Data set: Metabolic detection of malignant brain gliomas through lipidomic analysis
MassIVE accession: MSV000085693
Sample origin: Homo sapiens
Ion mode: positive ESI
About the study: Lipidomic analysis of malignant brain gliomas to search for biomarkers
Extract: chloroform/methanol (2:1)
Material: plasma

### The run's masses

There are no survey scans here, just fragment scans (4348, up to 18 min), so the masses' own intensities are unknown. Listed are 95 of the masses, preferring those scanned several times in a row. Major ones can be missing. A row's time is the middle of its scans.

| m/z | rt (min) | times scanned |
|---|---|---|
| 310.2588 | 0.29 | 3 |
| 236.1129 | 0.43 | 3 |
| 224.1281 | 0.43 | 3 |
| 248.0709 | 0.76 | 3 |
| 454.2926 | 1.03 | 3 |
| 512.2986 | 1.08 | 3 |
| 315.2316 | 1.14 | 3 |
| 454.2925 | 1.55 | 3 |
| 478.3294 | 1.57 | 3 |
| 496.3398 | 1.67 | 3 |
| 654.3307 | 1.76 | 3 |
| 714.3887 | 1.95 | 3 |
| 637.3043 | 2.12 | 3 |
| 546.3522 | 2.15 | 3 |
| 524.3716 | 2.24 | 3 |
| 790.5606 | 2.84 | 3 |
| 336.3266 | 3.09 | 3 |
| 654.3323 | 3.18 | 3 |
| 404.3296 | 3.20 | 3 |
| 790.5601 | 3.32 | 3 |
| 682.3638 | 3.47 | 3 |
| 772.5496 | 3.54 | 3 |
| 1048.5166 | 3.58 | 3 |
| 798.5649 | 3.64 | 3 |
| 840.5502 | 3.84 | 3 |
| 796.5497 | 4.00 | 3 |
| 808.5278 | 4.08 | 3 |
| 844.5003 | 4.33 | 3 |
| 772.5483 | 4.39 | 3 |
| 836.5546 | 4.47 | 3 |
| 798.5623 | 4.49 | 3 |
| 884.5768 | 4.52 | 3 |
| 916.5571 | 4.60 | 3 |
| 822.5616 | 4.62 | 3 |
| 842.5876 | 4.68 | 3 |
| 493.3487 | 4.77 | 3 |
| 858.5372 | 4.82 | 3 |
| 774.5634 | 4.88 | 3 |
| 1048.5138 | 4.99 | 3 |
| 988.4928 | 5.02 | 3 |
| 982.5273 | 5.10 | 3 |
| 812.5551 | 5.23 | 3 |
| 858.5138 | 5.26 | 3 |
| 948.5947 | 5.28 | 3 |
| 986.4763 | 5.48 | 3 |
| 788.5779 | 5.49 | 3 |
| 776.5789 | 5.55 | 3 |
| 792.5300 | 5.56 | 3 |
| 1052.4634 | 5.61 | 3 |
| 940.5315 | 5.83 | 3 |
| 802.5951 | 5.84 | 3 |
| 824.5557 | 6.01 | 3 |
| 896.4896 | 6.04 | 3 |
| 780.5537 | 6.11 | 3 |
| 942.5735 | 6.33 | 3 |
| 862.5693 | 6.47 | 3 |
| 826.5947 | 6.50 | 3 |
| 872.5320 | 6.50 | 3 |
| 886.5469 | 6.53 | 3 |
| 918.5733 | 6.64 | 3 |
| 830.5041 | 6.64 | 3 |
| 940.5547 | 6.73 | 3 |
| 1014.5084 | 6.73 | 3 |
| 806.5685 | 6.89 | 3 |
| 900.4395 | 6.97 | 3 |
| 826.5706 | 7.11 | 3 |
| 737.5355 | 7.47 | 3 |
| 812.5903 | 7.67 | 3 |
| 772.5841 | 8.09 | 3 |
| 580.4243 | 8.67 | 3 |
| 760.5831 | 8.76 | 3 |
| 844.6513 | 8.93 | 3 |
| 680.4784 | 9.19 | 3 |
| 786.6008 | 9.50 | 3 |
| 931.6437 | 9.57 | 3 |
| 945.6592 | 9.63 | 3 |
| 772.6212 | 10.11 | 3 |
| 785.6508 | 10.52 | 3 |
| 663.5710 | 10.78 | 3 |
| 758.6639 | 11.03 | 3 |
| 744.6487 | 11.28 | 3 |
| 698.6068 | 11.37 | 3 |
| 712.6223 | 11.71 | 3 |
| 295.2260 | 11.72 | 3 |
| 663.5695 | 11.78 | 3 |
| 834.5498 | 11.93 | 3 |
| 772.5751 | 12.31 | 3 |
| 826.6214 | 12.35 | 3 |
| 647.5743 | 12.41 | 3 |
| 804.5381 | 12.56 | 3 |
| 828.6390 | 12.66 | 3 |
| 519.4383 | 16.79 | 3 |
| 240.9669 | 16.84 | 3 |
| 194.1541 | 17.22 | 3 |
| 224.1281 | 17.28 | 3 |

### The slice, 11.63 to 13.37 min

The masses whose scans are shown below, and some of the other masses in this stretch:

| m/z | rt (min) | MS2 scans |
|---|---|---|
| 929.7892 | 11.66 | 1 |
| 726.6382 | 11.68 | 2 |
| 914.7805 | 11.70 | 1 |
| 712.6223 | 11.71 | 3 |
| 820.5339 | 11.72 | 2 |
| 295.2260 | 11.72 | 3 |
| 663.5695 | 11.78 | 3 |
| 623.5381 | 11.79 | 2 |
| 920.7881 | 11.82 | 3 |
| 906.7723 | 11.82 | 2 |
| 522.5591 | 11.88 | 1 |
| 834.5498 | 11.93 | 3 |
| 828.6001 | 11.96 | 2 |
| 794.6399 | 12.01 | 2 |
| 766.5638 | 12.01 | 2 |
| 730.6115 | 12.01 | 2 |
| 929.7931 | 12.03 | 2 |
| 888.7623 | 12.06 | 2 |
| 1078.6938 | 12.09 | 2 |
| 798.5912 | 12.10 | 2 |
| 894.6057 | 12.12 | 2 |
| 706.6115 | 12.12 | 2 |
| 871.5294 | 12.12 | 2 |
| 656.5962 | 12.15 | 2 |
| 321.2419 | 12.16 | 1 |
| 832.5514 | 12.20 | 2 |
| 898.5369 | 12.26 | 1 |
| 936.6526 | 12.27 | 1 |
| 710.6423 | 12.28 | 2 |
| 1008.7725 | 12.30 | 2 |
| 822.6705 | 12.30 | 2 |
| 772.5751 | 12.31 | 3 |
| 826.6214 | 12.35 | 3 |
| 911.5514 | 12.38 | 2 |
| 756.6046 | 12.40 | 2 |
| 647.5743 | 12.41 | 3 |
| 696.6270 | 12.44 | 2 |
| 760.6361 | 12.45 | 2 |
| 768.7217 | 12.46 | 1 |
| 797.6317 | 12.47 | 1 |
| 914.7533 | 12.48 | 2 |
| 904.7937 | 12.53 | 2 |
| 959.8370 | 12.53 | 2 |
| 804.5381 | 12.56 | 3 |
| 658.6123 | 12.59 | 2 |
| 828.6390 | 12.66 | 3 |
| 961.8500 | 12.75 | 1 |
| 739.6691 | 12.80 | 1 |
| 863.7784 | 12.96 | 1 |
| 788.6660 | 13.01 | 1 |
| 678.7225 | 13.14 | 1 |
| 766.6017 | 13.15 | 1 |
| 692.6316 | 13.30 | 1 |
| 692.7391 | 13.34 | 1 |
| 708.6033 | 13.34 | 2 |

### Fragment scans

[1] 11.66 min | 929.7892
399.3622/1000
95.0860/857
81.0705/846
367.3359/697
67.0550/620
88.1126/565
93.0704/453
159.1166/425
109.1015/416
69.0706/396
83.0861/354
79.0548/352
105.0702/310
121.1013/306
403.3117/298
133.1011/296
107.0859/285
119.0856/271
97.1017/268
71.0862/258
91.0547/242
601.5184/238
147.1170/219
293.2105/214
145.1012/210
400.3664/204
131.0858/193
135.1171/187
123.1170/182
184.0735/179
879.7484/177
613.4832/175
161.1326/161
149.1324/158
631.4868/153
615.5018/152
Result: Ion formula C57H105N2O7+; adduct and structure open. Another ion of the same compound would help confirm this. Estimated probability 0.93.

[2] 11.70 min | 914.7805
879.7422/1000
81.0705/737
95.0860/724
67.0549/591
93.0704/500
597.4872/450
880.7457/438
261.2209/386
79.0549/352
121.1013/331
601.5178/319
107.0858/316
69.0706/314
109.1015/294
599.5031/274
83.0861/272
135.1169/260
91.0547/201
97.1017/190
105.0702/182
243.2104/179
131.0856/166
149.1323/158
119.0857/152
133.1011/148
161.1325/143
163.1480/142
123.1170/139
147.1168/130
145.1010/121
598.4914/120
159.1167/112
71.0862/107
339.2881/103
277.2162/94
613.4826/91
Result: Peaks explained: 879.7422 C57H99O6+, 95.0860 C7H11+, 81.0705 C6H9+. Ion formula C57H104NO7+; adduct and structure open. Estimated probability 0.96. Class: Glycerolipids.

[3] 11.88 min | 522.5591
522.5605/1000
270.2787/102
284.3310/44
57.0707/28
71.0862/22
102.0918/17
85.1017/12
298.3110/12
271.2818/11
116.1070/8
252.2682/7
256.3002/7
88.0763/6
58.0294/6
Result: Ion C35H72NO+, likely [M+H]+ of C35H71NO; structure open. Estimated probability 0.96. Class: Fatty Acyls.
Candidates for C35H71NO [M+H]+, with the chance of each:
N-octadecylheptadecanamide, CCCCCCCCCCCCCCCCCCNC(=O)CCCCCCCCCCCCCCCC, p=0.21
CCCCCCCCCCCCCCCCCCN(C)C(=O)CCCCCCCCCCCCCCC (in silico), p=0.07
none of these, p=0.72

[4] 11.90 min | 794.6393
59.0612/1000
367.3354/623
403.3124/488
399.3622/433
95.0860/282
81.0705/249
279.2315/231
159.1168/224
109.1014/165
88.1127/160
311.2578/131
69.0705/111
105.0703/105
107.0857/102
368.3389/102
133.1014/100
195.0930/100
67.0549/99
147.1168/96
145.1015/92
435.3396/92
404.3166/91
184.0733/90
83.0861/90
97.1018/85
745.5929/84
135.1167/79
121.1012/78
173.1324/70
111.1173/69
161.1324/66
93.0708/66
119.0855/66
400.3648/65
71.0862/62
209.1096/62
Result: Small ions: 159.1168 C12H15+, 109.1014 C8H13+, 95.0860 C7H11+, 81.0705 C6H9+, 59.0612 C2H7N2+.

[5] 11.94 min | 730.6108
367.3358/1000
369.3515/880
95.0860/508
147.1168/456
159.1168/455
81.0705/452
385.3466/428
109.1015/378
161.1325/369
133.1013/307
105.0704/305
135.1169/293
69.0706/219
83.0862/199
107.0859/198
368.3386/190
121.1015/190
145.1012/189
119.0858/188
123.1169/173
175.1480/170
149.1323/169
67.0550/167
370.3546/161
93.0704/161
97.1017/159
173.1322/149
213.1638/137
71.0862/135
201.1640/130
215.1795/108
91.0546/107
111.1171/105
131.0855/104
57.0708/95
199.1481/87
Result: Ion formula C47H81NNaO3+; adduct and structure open. Another ion of the same compound would help confirm this. Estimated probability 0.95.

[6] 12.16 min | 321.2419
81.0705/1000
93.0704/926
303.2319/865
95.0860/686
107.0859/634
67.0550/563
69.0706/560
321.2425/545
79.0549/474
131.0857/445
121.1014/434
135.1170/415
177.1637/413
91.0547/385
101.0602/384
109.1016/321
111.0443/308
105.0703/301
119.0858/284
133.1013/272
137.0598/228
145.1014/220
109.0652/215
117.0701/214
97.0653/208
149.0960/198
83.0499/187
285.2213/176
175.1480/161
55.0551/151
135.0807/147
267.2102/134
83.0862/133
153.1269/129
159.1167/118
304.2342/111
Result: Fragments: 303.2319 C20H31O2+, 93.0704 C7H9+, 81.0705 C6H9+. Ion formula C20H33O3+; adduct and structure open. Estimated probability 1.00.

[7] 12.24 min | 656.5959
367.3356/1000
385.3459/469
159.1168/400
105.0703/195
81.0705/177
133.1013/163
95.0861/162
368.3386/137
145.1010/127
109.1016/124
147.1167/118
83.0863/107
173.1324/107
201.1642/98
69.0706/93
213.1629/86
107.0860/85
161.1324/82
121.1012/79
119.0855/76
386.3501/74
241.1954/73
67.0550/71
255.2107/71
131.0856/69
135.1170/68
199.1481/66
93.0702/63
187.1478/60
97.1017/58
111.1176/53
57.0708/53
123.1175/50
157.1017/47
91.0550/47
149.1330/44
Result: Ion C43H78NO3+, likely [M+NH4]+ of C43H74O3; structure open. Estimated probability 0.93. Class: Steroids and steroid derivatives.
Candidates for C43H74O3 [M+NH4]+, with the chance of each:
CCCCCCC=CCCCCCCCC(=O)OC1CC(O)CC2=CCC3C4CCC(C(C)CCCC(C)C)C4(C)CCC3C21C, p=0.16
CCCCCCC=CCCCCCCCC(=O)OC1CCC2(C)C3CCC4(C)C(C(C)CCCC(C)C)CCC4C3CC3OC32C1 (in silico), p=0.10
none of these, p=0.74

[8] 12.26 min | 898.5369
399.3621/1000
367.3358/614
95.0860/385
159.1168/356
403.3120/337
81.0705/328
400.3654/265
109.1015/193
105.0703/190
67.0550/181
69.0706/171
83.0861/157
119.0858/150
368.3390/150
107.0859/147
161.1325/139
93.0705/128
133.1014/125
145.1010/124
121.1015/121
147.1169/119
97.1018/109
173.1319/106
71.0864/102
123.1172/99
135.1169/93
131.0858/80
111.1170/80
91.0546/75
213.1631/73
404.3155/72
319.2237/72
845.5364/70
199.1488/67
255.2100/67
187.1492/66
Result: Small ions: 159.1168 C12H15+, 109.1015 C8H13+, 105.0703 C8H9+, 95.0860 C7H11+, 81.0705 C6H9+.

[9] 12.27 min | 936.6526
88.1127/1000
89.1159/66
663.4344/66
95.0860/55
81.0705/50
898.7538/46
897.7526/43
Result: Tentative composition C49H95NO13P+. Estimated probability 0.65.

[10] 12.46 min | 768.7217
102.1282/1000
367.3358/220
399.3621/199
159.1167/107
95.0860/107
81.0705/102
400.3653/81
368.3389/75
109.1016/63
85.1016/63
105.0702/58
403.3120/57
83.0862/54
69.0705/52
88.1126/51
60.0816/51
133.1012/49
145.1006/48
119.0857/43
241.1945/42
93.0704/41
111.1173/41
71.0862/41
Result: Tentative composition C51H94NO3+. Estimated probability 0.52.

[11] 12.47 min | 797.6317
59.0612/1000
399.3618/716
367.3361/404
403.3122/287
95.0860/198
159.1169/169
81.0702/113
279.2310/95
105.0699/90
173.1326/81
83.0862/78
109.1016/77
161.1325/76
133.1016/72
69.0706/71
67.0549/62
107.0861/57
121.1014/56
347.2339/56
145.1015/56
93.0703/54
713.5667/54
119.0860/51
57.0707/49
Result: Small ions: 159.1169 C12H15+, 105.0699 C8H9+, 95.0860 C7H11+, 81.0702 C6H9+, 59.0612 C2H7N2+.

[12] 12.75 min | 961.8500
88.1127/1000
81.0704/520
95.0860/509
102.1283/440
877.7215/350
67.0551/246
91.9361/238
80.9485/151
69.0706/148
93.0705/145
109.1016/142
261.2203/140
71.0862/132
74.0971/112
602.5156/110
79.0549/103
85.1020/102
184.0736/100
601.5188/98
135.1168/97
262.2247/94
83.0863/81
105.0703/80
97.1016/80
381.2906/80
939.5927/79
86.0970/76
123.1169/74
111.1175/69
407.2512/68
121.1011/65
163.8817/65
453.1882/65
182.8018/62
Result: Small ions: 102.1283 C6H16N+, 95.0860 C7H11+, 88.1127 C5H14N+, 81.0704 C6H9+, 67.0551 C5H7+.

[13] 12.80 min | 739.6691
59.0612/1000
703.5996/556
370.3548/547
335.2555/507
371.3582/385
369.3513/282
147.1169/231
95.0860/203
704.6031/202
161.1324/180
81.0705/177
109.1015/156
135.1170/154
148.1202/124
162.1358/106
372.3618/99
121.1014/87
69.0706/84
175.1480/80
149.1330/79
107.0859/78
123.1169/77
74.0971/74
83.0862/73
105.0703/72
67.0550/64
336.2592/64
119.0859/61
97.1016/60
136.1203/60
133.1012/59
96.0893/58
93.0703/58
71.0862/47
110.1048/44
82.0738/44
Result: Small ions: 161.1324 C12H17+, 147.1169 C11H15+, 95.0860 C7H11+, 81.0705 C6H9+, 59.0612 C2H7N2+.

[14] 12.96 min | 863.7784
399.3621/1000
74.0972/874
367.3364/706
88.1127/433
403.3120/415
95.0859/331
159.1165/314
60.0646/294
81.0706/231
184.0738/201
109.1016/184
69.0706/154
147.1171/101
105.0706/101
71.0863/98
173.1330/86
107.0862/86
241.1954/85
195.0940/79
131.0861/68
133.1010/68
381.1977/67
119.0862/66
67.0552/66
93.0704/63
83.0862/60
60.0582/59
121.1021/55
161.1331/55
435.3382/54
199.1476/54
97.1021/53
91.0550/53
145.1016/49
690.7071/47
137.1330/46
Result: Tentative composition C53H103N2O6+. Another ion of the same compound would help confirm this. Estimated probability 0.61.

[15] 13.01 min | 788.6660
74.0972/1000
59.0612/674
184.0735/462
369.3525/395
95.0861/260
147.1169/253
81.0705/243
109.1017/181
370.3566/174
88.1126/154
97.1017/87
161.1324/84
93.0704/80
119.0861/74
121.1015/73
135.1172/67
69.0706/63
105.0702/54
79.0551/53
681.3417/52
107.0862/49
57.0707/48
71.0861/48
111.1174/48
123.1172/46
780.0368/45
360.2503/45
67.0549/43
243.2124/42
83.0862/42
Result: Small ions: 147.1169 C11H15+, 95.0861 C7H11+, 81.0705 C6H9+, 74.0972 C4H12N+, 59.0612 C2H7N2+.

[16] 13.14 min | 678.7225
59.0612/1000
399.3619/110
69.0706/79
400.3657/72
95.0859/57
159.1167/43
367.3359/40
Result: Small ions: 95.0859 C7H11+, 69.0706 C5H9+, 59.0612 C2H7N2+.

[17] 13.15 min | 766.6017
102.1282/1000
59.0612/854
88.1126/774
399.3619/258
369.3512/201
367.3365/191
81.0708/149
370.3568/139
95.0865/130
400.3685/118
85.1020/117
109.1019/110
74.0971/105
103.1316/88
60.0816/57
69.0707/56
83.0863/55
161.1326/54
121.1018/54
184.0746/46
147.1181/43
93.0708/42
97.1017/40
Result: Small ions: 102.1282 C6H16N+, 95.0865 C7H11+, 88.1126 C5H14N+, 81.0708 C6H9+, 59.0612 C2H7N2+.

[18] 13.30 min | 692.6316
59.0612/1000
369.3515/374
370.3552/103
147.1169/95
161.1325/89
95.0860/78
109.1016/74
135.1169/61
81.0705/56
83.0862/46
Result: Ion formula C47H82NO2+; adduct and structure open. Some main peaks are unassigned, so the spectrum may be mixed.

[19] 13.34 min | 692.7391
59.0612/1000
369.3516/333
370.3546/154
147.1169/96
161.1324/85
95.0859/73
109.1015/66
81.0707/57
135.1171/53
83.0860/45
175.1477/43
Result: Candidate ion formulas, none certain: C45H94N3O+, score 0.09. Small ions: 161.1324 C12H17+, 147.1169 C11H15+, 109.1015 C8H13+, 95.0859 C7H11+, 59.0612 C2H7N2+.

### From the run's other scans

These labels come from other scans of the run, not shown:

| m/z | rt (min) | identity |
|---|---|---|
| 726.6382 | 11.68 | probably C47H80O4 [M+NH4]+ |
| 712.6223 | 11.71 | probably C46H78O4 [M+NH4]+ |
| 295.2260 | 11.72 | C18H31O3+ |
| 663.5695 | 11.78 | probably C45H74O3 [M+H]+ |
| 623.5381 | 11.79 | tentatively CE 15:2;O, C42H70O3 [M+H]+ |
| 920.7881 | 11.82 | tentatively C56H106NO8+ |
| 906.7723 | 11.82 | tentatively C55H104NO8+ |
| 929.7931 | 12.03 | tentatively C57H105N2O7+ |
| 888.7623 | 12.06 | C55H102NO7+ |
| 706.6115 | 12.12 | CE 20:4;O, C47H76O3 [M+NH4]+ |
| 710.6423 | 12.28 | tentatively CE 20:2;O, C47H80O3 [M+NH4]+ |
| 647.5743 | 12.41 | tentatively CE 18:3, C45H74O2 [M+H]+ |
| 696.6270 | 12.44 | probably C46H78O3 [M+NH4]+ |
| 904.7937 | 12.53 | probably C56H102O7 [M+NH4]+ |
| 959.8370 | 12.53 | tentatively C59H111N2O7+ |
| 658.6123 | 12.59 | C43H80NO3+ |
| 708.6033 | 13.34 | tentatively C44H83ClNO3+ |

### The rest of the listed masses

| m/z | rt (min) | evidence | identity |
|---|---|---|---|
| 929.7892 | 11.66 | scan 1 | probably C57H105N2O7+ |
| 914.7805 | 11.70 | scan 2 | C57H104NO7+ |
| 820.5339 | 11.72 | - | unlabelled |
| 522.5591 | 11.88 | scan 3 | probably C35H71NO [M+H]+ |
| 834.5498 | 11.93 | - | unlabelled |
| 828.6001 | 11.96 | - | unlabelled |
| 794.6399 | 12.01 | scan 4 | unlabelled |
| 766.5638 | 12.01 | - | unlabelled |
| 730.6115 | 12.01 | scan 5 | probably C47H81NNaO3+ |
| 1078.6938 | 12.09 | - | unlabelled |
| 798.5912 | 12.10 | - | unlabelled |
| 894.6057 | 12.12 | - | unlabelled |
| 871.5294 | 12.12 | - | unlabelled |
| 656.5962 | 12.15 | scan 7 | probably C43H74O3 [M+NH4]+ |
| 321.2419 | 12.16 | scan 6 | C20H33O3+ |
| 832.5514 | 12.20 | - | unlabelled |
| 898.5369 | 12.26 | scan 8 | unlabelled |
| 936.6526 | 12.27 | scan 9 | tentatively C49H95NO13P+ |
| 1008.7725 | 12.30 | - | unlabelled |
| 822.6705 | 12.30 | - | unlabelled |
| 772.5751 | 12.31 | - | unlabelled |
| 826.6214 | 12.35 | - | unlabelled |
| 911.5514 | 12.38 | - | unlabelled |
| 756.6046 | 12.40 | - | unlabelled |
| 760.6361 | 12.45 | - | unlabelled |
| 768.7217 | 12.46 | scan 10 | tentatively C51H94NO3+ |
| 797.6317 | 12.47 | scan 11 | unlabelled |
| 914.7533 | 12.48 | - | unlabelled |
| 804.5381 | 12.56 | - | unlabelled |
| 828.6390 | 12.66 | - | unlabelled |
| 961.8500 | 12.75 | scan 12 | unlabelled |
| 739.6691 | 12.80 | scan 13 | unlabelled |
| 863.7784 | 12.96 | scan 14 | tentatively C53H103N2O6+ |
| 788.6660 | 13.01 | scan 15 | unlabelled |
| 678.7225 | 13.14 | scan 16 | unlabelled |
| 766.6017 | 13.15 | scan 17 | unlabelled |
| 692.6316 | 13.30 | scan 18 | probably C47H82NO2+ (the spectrum may be mixed) |
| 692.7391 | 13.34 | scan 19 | unlabelled |